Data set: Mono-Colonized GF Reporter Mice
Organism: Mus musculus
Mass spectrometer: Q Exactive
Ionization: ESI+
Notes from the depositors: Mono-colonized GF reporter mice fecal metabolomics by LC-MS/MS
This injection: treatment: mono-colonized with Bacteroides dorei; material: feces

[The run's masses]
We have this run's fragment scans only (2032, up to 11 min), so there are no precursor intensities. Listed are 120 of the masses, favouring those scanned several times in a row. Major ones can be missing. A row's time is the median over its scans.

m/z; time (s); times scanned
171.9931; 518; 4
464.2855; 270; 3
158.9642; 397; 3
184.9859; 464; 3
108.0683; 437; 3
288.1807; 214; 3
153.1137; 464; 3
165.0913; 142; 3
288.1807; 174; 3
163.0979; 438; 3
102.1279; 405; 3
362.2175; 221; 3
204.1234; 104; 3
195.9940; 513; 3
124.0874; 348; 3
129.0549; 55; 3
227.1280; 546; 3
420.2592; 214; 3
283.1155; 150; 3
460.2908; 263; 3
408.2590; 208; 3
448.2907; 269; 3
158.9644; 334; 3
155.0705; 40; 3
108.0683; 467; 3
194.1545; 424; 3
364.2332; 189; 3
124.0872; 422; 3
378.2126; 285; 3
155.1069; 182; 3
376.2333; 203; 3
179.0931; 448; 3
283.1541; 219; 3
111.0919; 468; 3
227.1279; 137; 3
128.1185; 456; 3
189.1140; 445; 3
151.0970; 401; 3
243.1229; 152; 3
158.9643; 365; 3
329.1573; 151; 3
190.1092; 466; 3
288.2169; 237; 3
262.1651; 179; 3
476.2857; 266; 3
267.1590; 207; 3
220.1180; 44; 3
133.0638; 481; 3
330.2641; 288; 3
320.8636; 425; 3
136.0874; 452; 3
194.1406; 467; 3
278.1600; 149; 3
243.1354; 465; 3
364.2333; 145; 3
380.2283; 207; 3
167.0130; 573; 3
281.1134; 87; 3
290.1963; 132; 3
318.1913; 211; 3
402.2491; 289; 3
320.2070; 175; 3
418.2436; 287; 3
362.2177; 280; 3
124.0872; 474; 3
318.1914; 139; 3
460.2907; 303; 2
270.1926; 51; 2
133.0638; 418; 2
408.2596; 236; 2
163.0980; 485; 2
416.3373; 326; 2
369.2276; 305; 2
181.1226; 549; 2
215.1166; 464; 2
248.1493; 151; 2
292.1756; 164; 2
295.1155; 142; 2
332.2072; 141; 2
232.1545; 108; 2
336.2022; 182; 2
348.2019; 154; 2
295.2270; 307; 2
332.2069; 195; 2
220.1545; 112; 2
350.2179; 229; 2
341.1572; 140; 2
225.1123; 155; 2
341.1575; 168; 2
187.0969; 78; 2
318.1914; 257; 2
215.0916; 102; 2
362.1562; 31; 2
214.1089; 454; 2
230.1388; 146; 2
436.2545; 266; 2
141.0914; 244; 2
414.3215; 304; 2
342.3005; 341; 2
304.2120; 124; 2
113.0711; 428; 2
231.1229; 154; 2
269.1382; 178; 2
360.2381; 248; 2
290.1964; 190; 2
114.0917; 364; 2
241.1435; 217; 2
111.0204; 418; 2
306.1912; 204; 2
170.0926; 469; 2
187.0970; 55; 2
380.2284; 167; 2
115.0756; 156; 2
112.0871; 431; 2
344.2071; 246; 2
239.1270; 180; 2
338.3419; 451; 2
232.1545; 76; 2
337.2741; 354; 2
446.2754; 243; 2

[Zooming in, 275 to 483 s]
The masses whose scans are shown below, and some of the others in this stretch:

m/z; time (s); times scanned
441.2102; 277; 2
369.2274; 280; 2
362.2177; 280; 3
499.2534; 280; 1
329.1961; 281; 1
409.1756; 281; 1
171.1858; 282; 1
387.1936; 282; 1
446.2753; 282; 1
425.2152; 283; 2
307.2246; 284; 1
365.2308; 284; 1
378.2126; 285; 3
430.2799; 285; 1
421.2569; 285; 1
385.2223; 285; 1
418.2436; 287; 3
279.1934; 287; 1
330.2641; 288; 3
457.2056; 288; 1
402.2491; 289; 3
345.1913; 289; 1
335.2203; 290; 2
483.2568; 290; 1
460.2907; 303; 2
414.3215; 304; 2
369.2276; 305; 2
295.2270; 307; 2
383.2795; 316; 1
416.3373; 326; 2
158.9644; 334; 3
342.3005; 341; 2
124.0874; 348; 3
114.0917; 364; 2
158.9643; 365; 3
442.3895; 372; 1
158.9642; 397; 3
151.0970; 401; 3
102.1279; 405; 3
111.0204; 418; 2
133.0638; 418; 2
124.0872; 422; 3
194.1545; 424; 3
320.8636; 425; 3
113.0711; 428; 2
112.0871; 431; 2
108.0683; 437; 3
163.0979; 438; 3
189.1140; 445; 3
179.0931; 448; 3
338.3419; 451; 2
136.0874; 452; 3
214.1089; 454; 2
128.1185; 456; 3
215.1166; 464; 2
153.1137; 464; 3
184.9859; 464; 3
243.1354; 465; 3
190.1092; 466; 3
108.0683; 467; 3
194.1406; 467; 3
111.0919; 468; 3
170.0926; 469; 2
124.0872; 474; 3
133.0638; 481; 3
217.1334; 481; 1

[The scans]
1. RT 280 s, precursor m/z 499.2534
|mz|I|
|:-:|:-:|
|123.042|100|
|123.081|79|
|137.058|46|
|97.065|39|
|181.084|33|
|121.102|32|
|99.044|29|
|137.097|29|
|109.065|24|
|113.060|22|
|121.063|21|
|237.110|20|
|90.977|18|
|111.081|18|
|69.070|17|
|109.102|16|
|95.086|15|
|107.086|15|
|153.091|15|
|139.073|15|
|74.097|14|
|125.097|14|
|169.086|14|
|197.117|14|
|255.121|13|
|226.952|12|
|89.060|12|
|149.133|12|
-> Tentative composition C23H40NaO10+. Estimated probability 0.59.
Peak formulas, by exact mass:
  255.121 C11H20NaO5+
  237.110 C11H18NaO4+
  181.084 C8H14NaO3+
  169.086 C9H13O3+
  153.091 C9H13O2+
  149.133 C11H17+
  139.073 C6H12NaO2+
  137.058 C6H10NaO2+
  125.097 C8H13O+
  123.042 C5H8NaO2+
  121.063 C6H10NaO+
  113.060 C6H9O2+
  111.081 C7H11O+
  109.102 C8H13+
  109.065 C7H9O+
  107.086 C8H11+
  99.044 C5H7O2+
  97.065 C6H9O+
  95.086 C7H11+
  89.060 C4H9O2+
  69.070 C5H9+

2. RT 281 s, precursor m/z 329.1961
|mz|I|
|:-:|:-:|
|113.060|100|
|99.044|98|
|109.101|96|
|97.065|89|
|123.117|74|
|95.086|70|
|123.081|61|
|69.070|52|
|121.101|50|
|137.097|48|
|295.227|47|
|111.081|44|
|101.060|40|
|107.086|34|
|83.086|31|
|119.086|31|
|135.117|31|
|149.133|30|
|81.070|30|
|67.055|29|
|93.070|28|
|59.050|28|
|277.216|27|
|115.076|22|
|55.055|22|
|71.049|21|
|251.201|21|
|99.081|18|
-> Tentative composition C17H29O6+. Estimated probability 0.80.
Peak formulas, by exact mass:
  251.201 C16H27O2+ loss of CH2O4
  149.133 C11H17+ loss of C6H12O6
  135.117 C10H15+ loss of C7H14O6
  123.117 C9H15+
  119.086 C9H11+
  115.076 C6H11O2+
  113.060 C6H9O2+
  111.081 C7H11O+
  109.101 C8H13+
  107.086 C8H11+
  101.060 C5H9O2+
  99.081 C6H11O+
  99.044 C5H7O2+
  97.065 C6H9O+
  95.086 C7H11+
  93.070 C7H9+
  83.086 C6H11+
  81.070 C6H9+
  71.049 C4H7O+
  69.070 C5H9+
  67.055 C5H7+
  59.050 C3H7O+
  55.055 C4H7+

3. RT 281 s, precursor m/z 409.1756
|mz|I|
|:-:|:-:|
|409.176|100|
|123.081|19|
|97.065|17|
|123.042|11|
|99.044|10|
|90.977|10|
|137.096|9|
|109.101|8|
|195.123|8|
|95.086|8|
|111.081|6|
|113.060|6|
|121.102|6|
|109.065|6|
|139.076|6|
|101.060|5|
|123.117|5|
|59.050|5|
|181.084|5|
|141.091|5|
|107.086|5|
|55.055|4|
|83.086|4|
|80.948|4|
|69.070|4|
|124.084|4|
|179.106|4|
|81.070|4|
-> By mass alone: 141.091 C8H13O2+, 123.117 C9H15+, 113.060 C6H9O2+, 111.081 C7H11O+, 109.101 C8H13+, 109.065 C7H9O+, 107.086 C8H11+, 99.044 C5H7O2+, 97.065 C6H9O+, 95.086 C7H11+, 83.086 C6H11+, 81.070 C6H9+, 69.070 C5H9+, 59.050 C3H7O+, 55.055 C4H7+. Ranked ion formulas (unconfirmed): C19H31NaO6P+, score 0.11.

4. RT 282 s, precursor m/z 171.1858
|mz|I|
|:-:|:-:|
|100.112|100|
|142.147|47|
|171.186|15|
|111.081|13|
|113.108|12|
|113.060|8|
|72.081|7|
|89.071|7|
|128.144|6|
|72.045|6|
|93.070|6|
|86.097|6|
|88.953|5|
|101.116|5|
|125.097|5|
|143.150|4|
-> C10H23N2+; most likely C10H22N2 as [M+H]+. No structure assigned. Estimated probability 0.81.
Peak formulas, by exact mass:
  171.186 C10H23N2+ (precursor)
  128.144 C8H18N+ loss of C2H5N
  113.108 C6H13N2+ loss of C4H10
  100.112 C6H14N+ loss of C4H9N
  93.070 C7H9+
  86.097 C5H12N+ loss of C5H11N
  72.081 C4H10N+ loss of C6H13N

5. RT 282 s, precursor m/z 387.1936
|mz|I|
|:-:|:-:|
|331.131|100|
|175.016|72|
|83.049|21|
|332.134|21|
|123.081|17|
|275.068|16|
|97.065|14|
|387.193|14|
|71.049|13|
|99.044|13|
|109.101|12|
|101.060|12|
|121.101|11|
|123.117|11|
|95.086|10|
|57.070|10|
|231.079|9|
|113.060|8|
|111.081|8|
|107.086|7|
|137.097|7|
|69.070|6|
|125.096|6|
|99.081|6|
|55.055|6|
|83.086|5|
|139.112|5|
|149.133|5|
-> Tentative composition C21H27N2O5+. Estimated probability 0.70.
Peak formulas, by exact mass:
  387.193 C21H27N2O5+ (precursor)
  331.131 C17H19N2O5+ loss of C4H8
  275.068 C13H11N2O5+ loss of C8H16
  149.133 C11H17+
  139.112 C9H15O+
  125.096 C8H13O+
  123.117 C9H15+
  113.060 C6H9O2+
  111.081 C7H11O+
  109.101 C8H13+
  107.086 C8H11+
  101.060 C5H9O2+
  99.081 C6H11O+
  99.044 C5H7O2+
  97.065 C6H9O+
  95.086 C7H11+
  83.086 C6H11+
  83.049 C5H7O+
  71.049 C4H7O+
  69.070 C5H9+
  57.070 C4H9+
  55.055 C4H7+

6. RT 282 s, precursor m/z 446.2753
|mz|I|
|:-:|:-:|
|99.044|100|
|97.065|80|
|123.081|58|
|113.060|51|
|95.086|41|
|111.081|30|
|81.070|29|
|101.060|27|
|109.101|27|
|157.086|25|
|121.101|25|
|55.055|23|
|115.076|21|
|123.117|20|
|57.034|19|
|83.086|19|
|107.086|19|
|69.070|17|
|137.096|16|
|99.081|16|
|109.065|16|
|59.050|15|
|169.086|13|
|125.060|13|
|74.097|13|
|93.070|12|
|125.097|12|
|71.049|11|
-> C22H40NO8+; most likely C22H36O8 as [M+NH4]+. No structure assigned. Estimated probability 0.76.
Peak formulas, by exact mass:
  169.086 C9H13O3+
  157.086 C8H13O3+
  125.097 C8H13O+
  125.060 C7H9O2+
  123.117 C9H15+
  115.076 C6H11O2+
  113.060 C6H9O2+
  111.081 C7H11O+
  109.101 C8H13+
  109.065 C7H9O+
  107.086 C8H11+
  101.060 C5H9O2+
  99.081 C6H11O+
  99.044 C5H7O2+
  97.065 C6H9O+
  95.086 C7H11+
  93.070 C7H9+
  83.086 C6H11+
  81.070 C6H9+
  71.049 C4H7O+
  69.070 C5H9+
  59.050 C3H7O+
  57.034 C3H5O+
  55.055 C4H7+

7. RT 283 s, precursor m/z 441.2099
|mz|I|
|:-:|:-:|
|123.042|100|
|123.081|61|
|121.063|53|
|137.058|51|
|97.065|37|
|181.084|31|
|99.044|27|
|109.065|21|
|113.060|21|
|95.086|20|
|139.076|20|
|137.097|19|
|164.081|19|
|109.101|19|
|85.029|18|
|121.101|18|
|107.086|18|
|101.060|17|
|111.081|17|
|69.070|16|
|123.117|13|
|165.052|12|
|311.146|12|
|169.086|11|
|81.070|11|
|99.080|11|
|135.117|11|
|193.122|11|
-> Tentative composition C20H34NaO9+. Estimated probability 0.55.
Peak formulas, by exact mass:
  311.146 C14H24NaO6+ loss of C6H10O3
  181.084 C8H14NaO3+
  169.086 C9H13O3+
  165.052 C7H10NaO3+
  139.076 C8H11O2+
  137.058 C6H10NaO2+
  135.117 C10H15+
  123.117 C9H15+
  123.042 C5H8NaO2+
  121.063 C6H10NaO+
  113.060 C6H9O2+
  111.081 C7H11O+
  109.101 C8H13+
  109.065 C7H9O+
  107.086 C8H11+
  101.060 C5H9O2+
  99.080 C6H11O+
  99.044 C5H7O2+
  97.065 C6H9O+
  95.086 C7H11+
  85.029 C4H5O2+
  81.070 C6H9+
  69.070 C5H9+

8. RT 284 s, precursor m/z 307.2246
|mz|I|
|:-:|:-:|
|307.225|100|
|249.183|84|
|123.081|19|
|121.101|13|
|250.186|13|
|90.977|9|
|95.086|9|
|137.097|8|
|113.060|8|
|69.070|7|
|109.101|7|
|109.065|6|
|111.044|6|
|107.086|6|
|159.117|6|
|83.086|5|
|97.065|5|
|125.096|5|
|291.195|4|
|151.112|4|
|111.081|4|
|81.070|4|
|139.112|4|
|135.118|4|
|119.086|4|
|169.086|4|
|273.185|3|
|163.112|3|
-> Tentative composition C17H32NaO3+. Estimated probability 0.57.
Peak formulas, by exact mass:
  307.225 C17H32NaO3+ (precursor)
  291.195 C16H28NaO3+ loss of CH4
  249.183 C14H26NaO2+ loss of C3H6O
  163.112 C11H15O+
  159.117 C12H15+
  151.112 C10H15O+
  139.112 C9H15O+ loss of C8H17NaO2
  135.118 C10H15+
  125.096 C8H13O+ loss of C9H19NaO2
  119.086 C9H11+
  113.060 C6H9O2+ loss of C11H23NaO
  111.081 C7H11O+ loss of C10H21NaO2
  111.044 C6H7O2+
  109.101 C8H13+ loss of C9H19NaO3
  109.065 C7H9O+
  107.086 C8H11+
  97.065 C6H9O+
  95.086 C7H11+
  83.086 C6H11+
  81.070 C6H9+
  69.070 C5H9+

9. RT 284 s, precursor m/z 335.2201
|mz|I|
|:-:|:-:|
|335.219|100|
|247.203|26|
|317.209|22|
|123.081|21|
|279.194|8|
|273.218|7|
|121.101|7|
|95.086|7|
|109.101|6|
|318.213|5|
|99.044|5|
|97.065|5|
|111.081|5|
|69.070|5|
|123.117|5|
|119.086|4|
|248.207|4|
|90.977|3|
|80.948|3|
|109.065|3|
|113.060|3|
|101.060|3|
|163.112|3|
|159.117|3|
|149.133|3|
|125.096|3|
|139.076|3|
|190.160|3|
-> C18H32NaO4+; most likely C18H32O4 as [M+Na]+. No structure assigned. Estimated probability 0.82.
Peak formulas, by exact mass:
  335.219 C18H32NaO4+ (precursor)
  317.209 C18H30NaO3+ loss of H2O
  279.194 C15H28NaO3+ loss of C3H4O
  273.218 C17H30NaO+ loss of CH2O3
  247.203 C15H28NaO+ loss of C3H4O3
  163.112 C11H15O+
  159.117 C12H15+
  149.133 C11H17+ loss of C7H15NaO4
  139.076 C8H11O2+ loss of C10H21NaO2
  125.096 C8H13O+
  123.117 C9H15+
  119.086 C9H11+
  113.060 C6H9O2+
  111.081 C7H11O+
  109.101 C8H13+
  109.065 C7H9O+
  101.060 C5H9O2+
  99.044 C5H7O2+
  97.065 C6H9O+
  95.086 C7H11+
  69.070 C5H9+

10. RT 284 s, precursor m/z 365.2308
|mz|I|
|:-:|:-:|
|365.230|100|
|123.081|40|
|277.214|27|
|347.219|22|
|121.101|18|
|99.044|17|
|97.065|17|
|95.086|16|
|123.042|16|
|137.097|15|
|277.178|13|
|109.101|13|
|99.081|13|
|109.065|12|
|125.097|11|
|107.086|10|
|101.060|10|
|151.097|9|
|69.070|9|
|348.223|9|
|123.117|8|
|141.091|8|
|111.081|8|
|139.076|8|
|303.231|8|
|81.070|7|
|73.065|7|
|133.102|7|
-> Tentative composition C19H34NaO5+. Estimated probability 0.53.
Peak formulas, by exact mass:
  365.230 C19H34NaO5+ (precursor)
  347.219 C19H32NaO4+ loss of H2O
  303.231 C18H32NaO2+ loss of CH2O3
  277.214 C16H30NaO2+ loss of C3H4O3
  277.178 C15H26NaO3+ loss of C4H8O2
  151.097 C6H15O4+
  141.091 C8H13O2+
  139.076 C8H11O2+
  133.102 C10H13+
  125.097 C8H13O+
  123.117 C9H15+
  123.042 C5H8NaO2+
  111.081 C7H11O+
  109.101 C8H13+
  109.065 C7H9O+
  107.086 C8H11+
  101.060 C5H9O2+
  99.081 C6H11O+
  99.044 C5H7O2+
  97.065 C6H9O+
  95.086 C7H11+
  81.070 C6H9+
  73.065 C4H9O+
  69.070 C5H9+
Chance of each structure for C19H34O5 [M+Na]+:
  CCC1OC(=O)CC(O)C(C)C(O)C(C)CCC(=O)C(C)CC1C 0.12
  CC1CCCOC(=O)CC(O)C(C)C(=O)C(C)C(O)C(C)CCC1 0.03
  CC1CCCC(O)CCCOC(=O)CC(O)C(C)(C)C(=O)C(C)C1 0.03
  something else 0.82

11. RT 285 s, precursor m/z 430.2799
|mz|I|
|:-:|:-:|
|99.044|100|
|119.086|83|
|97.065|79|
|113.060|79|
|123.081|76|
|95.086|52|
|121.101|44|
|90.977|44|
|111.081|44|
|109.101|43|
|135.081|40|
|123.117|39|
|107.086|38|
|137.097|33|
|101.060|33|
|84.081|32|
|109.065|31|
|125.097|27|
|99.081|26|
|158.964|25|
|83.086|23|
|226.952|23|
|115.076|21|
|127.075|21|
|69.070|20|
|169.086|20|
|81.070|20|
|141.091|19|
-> Tentative composition C22H40NO7+. Estimated probability 0.80.
Peak formulas, by exact mass:
  169.086 C9H13O3+
  141.091 C8H13O2+
  135.081 C9H11O+
  127.075 C7H11O2+
  125.097 C8H13O+
  123.117 C9H15+
  119.086 C9H11+
  115.076 C6H11O2+
  113.060 C6H9O2+
  111.081 C7H11O+
  109.101 C8H13+
  109.065 C7H9O+
  107.086 C8H11+
  101.060 C5H9O2+
  99.081 C6H11O+
  99.044 C5H7O2+
  97.065 C6H9O+
  95.086 C7H11+
  83.086 C6H11+
  81.070 C6H9+
  69.070 C5H9+

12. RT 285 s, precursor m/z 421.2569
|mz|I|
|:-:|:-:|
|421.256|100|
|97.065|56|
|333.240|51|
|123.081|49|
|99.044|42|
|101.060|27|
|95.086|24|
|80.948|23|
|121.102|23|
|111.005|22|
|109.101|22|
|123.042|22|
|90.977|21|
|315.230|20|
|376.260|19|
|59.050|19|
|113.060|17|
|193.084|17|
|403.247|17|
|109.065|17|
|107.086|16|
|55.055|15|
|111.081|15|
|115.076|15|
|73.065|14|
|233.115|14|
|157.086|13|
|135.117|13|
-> Tentative composition C20H33N6O4+. This spectrum alone may not be enough to confirm it. Estimated probability 0.64.
Peak formulas, by exact mass:
  421.256 C20H33N6O4+ (precursor)
  403.247 C20H31N6O3+ loss of H2O
  376.260 C19H32N6O2+•
  333.240 C17H29N6O+ loss of C3H4O3
  233.115 C10H13N6O+ loss of C10H20O3
  193.084 C7H9N6O+
  157.086 C8H13O3+
  135.117 C10H15+
  115.076 C6H11O2+
  113.060 C6H9O2+
  111.081 C7H11O+
  109.101 C8H13+
  109.065 C7H9O+
  107.086 C8H11+
  101.060 C5H9O2+
  99.044 C5H7O2+
  97.065 C6H9O+
  95.086 C7H11+
  73.065 C4H9O+
  59.050 C3H7O+
  55.055 C4H7+
Chance of each structure for C20H32N6O4 [M+H]+:
  Val-Phe-Arg, CC(C)C(N)C(=O)NC(Cc1ccccc1)C(=O)NC(CCCN=C(N)N)C(=O)O 0.36
  something else 0.64

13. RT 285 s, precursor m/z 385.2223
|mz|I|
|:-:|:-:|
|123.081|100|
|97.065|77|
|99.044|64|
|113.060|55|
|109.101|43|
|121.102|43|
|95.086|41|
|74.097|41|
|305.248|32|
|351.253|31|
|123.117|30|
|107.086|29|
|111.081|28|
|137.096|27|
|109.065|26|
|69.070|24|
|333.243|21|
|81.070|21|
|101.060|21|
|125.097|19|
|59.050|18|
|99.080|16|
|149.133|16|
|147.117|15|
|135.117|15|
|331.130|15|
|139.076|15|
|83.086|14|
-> Tentative composition C20H33O7+. Another ion of the same compound would help confirm this. Estimated probability 0.69.
Peak formulas, by exact mass:
  149.133 C11H17+
  147.117 C11H15+
  139.076 C8H11O2+
  135.117 C10H15+
  125.097 C8H13O+
  123.117 C9H15+
  113.060 C6H9O2+
  111.081 C7H11O+
  109.101 C8H13+
  109.065 C7H9O+
  107.086 C8H11+
  101.060 C5H9O2+
  99.080 C6H11O+
  99.044 C5H7O2+
  97.065 C6H9O+
  95.086 C7H11+
  83.086 C6H11+
  81.070 C6H9+
  69.070 C5H9+
  59.050 C3H7O+

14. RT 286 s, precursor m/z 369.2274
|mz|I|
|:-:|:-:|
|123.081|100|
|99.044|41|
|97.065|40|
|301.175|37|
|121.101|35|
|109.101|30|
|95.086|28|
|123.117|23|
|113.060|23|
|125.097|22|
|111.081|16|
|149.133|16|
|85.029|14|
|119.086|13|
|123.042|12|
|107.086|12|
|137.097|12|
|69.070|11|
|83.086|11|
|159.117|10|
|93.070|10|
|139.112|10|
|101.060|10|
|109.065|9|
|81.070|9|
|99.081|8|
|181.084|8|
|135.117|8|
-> C20H33O6+; most likely C20H32O6 as [M+H]+. No structure assigned. This scan alone may not settle the call. Estimated probability 0.75.
Peak formulas, by exact mass:
  159.117 C12H15+
  149.133 C11H17+
  139.112 C9H15O+
  135.117 C10H15+
  125.097 C8H13O+
  123.117 C9H15+
  119.086 C9H11+
  113.060 C6H9O2+
  111.081 C7H11O+
  109.101 C8H13+
  109.065 C7H9O+
  107.086 C8H11+
  101.060 C5H9O2+
  99.081 C6H11O+
  99.044 C5H7O2+
  97.065 C6H9O+
  95.086 C7H11+
  93.070 C7H9+
  85.029 C4H5O2+
  83.086 C6H11+
  81.070 C6H9+
  69.070 C5H9+

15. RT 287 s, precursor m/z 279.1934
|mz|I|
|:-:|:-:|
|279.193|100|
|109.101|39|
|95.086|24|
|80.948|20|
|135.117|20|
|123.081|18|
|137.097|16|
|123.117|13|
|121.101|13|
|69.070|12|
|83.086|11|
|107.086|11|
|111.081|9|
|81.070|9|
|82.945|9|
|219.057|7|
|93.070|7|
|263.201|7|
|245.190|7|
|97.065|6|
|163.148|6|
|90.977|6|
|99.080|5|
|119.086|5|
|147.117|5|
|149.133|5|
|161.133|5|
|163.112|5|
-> C15H28NaO3+; most likely C15H28O3 as [M+Na]+. No structure assigned. Another ion of the same compound would help confirm this. Estimated probability 0.84.
Peak formulas, by exact mass:
  279.193 C15H28NaO3+ (precursor)
  163.148 C12H19+
  161.133 C12H17+
  149.133 C11H17+
  147.117 C11H15+
  135.117 C10H15+
  123.117 C9H15+ loss of C6H13NaO3
  119.086 C9H11+
  111.081 C7H11O+ loss of C8H17NaO2
  109.101 C8H13+ loss of C7H15NaO3
  107.086 C8H11+
  99.080 C6H11O+ loss of C9H17NaO2
  97.065 C6H9O+ loss of C9H19NaO2
  95.086 C7H11+ loss of C8H17NaO3
  93.070 C7H9+
  83.086 C6H11+ loss of C9H17NaO3
  81.070 C6H9+ loss of C9H19NaO3
  69.070 C5H9+

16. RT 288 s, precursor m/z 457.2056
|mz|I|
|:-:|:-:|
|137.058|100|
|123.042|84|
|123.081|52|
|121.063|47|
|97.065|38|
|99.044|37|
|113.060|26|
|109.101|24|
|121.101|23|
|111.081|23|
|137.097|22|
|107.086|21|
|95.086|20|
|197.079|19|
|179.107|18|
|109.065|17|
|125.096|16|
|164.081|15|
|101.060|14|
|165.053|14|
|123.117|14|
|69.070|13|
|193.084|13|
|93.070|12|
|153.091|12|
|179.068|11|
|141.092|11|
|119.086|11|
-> By mass alone: 141.092 C8H13O2+, 125.096 C8H13O+, 123.117 C9H15+, 119.086 C9H11+, 113.060 C6H9O2+, 111.081 C7H11O+, 109.101 C8H13+, 109.065 C7H9O+, 107.086 C8H11+, 101.060 C5H9O2+, 99.044 C5H7O2+, 97.065 C6H9O+, 95.086 C7H11+, 93.070 C7H9+, 69.070 C5H9+.

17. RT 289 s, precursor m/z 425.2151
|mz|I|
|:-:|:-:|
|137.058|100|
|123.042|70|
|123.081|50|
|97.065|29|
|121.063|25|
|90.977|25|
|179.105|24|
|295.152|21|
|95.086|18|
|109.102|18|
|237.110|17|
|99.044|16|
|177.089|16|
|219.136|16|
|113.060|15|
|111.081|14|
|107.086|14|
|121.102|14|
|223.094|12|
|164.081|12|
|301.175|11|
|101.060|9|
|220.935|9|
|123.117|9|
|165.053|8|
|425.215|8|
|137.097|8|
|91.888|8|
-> Tentative composition C20H34NaO8+. Estimated probability 0.55.
Peak formulas, by exact mass:
  425.215 C20H34NaO8+ (precursor)
  295.152 C14H24NaO5+ loss of C6H10O3
  237.110 C11H18NaO4+ loss of C9H16O4
  223.094 C10H16NaO4+
  219.136 C12H20NaO2+
  179.105 C9H16NaO2+
  177.089 C9H14NaO2+
  165.053 C7H10NaO3+
  137.058 C6H10NaO2+
  123.117 C9H15+
  123.042 C5H8NaO2+
  121.063 C6H10NaO+
  113.060 C6H9O2+
  111.081 C7H11O+
  109.102 C8H13+
  107.086 C8H11+
  101.060 C5H9O2+
  99.044 C5H7O2+
  97.065 C6H9O+
  95.086 C7H11+

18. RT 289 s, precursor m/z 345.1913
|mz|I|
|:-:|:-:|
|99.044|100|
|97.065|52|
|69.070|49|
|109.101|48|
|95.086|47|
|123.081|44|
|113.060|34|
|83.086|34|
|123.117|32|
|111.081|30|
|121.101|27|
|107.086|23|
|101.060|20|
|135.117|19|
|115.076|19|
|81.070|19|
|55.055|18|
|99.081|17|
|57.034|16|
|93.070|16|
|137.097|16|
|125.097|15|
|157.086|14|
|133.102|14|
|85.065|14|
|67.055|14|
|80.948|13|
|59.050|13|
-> Tentative composition C17H29O7+. Estimated probability 0.75.
Peak formulas, by exact mass:
  157.086 C8H13O3+ loss of C9H16O4
  135.117 C10H15+
  133.102 C10H13+
  125.097 C8H13O+
  123.117 C9H15+
  115.076 C6H11O2+
  113.060 C6H9O2+
  111.081 C7H11O+
  109.101 C8H13+
  107.086 C8H11+
  101.060 C5H9O2+
  99.081 C6H11O+
  99.044 C5H7O2+
  97.065 C6H9O+
  95.086 C7H11+
  93.070 C7H9+
  85.065 C5H9O+
  83.086 C6H11+
  81.070 C6H9+
  69.070 C5H9+
  67.055 C5H7+
  59.050 C3H7O+
  57.034 C3H5O+
  55.055 C4H7+

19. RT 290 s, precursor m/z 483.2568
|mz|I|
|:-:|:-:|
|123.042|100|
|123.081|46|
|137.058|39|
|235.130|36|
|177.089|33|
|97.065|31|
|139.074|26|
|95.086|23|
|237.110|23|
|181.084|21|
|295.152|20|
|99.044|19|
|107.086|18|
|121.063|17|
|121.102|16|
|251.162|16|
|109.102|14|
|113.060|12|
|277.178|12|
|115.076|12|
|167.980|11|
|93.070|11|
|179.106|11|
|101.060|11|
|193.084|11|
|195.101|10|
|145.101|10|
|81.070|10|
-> Tentative composition C23H40NaO9+. Estimated probability 0.61.
Peak formulas, by exact mass:
  295.152 C14H24NaO5+ loss of C9H16O4
  277.178 C15H26NaO3+
  251.162 C13H24NaO3+
  237.110 C11H18NaO4+
  235.130 C12H20NaO3+
  193.084 C9H14NaO3+
  181.084 C8H14NaO3+
  177.089 C9H14NaO2+
  145.101 C11H13+
  139.074 C6H12NaO2+
  137.058 C6H10NaO2+
  123.042 C5H8NaO2+
  121.063 C6H10NaO+
  115.076 C6H11O2+
  113.060 C6H9O2+
  109.102 C8H13+
  107.086 C8H11+
  101.060 C5H9O2+
  99.044 C5H7O2+
  97.065 C6H9O+
  95.086 C7H11+
  93.070 C7H9+
  81.070 C6H9+

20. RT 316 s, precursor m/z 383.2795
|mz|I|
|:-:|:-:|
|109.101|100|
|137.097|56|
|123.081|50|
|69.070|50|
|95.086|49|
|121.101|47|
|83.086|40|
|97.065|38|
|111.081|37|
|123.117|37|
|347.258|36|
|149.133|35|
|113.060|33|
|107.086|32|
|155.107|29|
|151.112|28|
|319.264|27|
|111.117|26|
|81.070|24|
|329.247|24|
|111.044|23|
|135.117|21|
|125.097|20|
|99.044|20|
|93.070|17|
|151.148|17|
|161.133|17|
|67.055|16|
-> C22H39O5+; most likely C22H38O5 as [M+H]+. No structure assigned. Estimated probability 0.86.
Peak formulas, by exact mass:
  347.258 C22H35O3+ loss of 2 H2O
  329.247 C22H33O2+ loss of 3 H2O
  319.264 C21H35O2+ loss of CH2O2 + H2O
  161.133 C12H17+
  155.107 C9H15O2+
  151.148 C11H19+
  151.112 C10H15O+
  149.133 C11H17+
  135.117 C10H15+
  125.097 C8H13O+
  123.117 C9H15+
  113.060 C6H9O2+
  111.117 C8H15+
  111.081 C7H11O+
  111.044 C6H7O2+
  109.101 C8H13+
  107.086 C8H11+
  99.044 C5H7O2+
  97.065 C6H9O+
  95.086 C7H11+
  93.070 C7H9+
  83.086 C6H11+
  81.070 C6H9+
  69.070 C5H9+
  67.055 C5H7+

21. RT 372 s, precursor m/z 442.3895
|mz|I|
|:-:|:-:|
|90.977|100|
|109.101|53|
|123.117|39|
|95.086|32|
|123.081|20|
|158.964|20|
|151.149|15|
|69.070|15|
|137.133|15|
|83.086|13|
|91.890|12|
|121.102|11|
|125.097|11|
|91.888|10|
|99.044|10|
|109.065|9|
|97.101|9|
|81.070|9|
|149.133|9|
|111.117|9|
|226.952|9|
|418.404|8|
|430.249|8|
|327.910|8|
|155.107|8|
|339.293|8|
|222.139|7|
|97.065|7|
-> C26H52NO4+; most likely C26H48O4 as [M+NH4]+. No structure assigned. Estimated probability 0.91.
Peak formulas, by exact mass:
  155.107 C9H15O2+
  151.149 C11H19+
  149.133 C11H17+
  137.133 C10H17+
  125.097 C8H13O+
  123.117 C9H15+
  111.117 C8H15+
  109.101 C8H13+
  109.065 C7H9O+
  99.044 C5H7O2+
  97.101 C7H13+
  97.065 C6H9O+
  95.086 C7H11+
  83.086 C6H11+
  81.070 C6H9+
  69.070 C5H9+

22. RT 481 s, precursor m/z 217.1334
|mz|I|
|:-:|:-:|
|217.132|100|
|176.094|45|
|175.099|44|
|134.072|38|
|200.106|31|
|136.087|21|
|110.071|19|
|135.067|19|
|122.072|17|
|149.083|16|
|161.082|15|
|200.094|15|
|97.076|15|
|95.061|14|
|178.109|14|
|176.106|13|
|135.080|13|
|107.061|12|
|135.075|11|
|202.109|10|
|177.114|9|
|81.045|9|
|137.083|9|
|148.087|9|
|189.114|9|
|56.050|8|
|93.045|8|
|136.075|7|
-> Precursor loses NH3 to 200.106. By mass alone: 149.083 C7H9N4+, 107.061 C6H7N2+, 97.076 C5H9N2+, 95.061 C5H7N2+, 93.045 C5H5N2+, 81.045 C4H5N2+, 56.050 C3H6N+.

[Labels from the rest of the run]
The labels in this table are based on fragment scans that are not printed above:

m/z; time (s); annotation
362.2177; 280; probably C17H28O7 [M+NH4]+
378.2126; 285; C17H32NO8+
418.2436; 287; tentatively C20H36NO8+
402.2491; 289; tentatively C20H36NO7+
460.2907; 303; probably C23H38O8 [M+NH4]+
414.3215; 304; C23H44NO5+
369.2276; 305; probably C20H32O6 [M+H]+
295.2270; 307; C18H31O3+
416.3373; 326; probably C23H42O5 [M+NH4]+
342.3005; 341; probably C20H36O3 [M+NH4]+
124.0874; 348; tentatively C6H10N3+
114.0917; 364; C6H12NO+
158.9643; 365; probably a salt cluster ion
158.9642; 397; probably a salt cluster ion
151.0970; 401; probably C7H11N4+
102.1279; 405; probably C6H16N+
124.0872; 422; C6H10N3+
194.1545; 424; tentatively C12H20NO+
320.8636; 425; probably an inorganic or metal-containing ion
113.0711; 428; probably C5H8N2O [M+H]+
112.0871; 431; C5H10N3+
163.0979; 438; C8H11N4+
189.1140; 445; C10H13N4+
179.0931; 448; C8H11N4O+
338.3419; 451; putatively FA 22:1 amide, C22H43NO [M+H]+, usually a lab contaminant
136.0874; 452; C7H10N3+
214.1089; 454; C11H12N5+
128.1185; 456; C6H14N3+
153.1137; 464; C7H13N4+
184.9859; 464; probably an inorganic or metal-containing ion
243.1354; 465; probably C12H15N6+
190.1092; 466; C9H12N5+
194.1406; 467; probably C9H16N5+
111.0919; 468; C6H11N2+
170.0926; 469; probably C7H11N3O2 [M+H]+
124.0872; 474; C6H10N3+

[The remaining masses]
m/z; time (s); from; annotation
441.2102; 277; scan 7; tentatively C20H34NaO9+
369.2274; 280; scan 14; probably C20H32O6 [M+H]+
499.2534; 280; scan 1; tentatively C23H40NaO10+
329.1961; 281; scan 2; tentatively C17H29O6+
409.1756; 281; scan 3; unassigned
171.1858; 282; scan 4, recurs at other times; probably C10H22N2 [M+H]+ (perhaps background, or a peak's tail)
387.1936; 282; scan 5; tentatively C21H27N2O5+
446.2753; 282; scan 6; probably C22H36O8 [M+NH4]+
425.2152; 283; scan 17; tentatively C20H34NaO8+
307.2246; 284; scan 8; tentatively C17H32NaO3+
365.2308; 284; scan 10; tentatively C19H34NaO5+
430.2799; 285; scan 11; tentatively C22H40NO7+
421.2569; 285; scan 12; tentatively C20H33N6O4+
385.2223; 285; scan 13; tentatively C20H33O7+
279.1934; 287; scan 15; probably C15H28O3 [M+Na]+
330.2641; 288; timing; probably [M+NH4]+ of the molecule that gives 335.2203 (C18H32O4)
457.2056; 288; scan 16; unassigned
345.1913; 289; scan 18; tentatively C17H29O7+
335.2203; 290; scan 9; probably C18H32O4 [M+Na]+
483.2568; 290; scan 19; tentatively C23H40NaO9+
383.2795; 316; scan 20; probably C22H38O5 [M+H]+
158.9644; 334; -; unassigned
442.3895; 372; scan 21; probably C26H48O4 [M+NH4]+
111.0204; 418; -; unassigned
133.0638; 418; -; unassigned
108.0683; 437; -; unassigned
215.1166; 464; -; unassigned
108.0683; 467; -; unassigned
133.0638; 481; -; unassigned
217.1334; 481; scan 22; unassigned

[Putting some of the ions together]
- At 290 s, 2 masses probably come from one molecule, C18H32O4: 335.2203 [M+Na]+ and 330.2641 [M+NH4]+.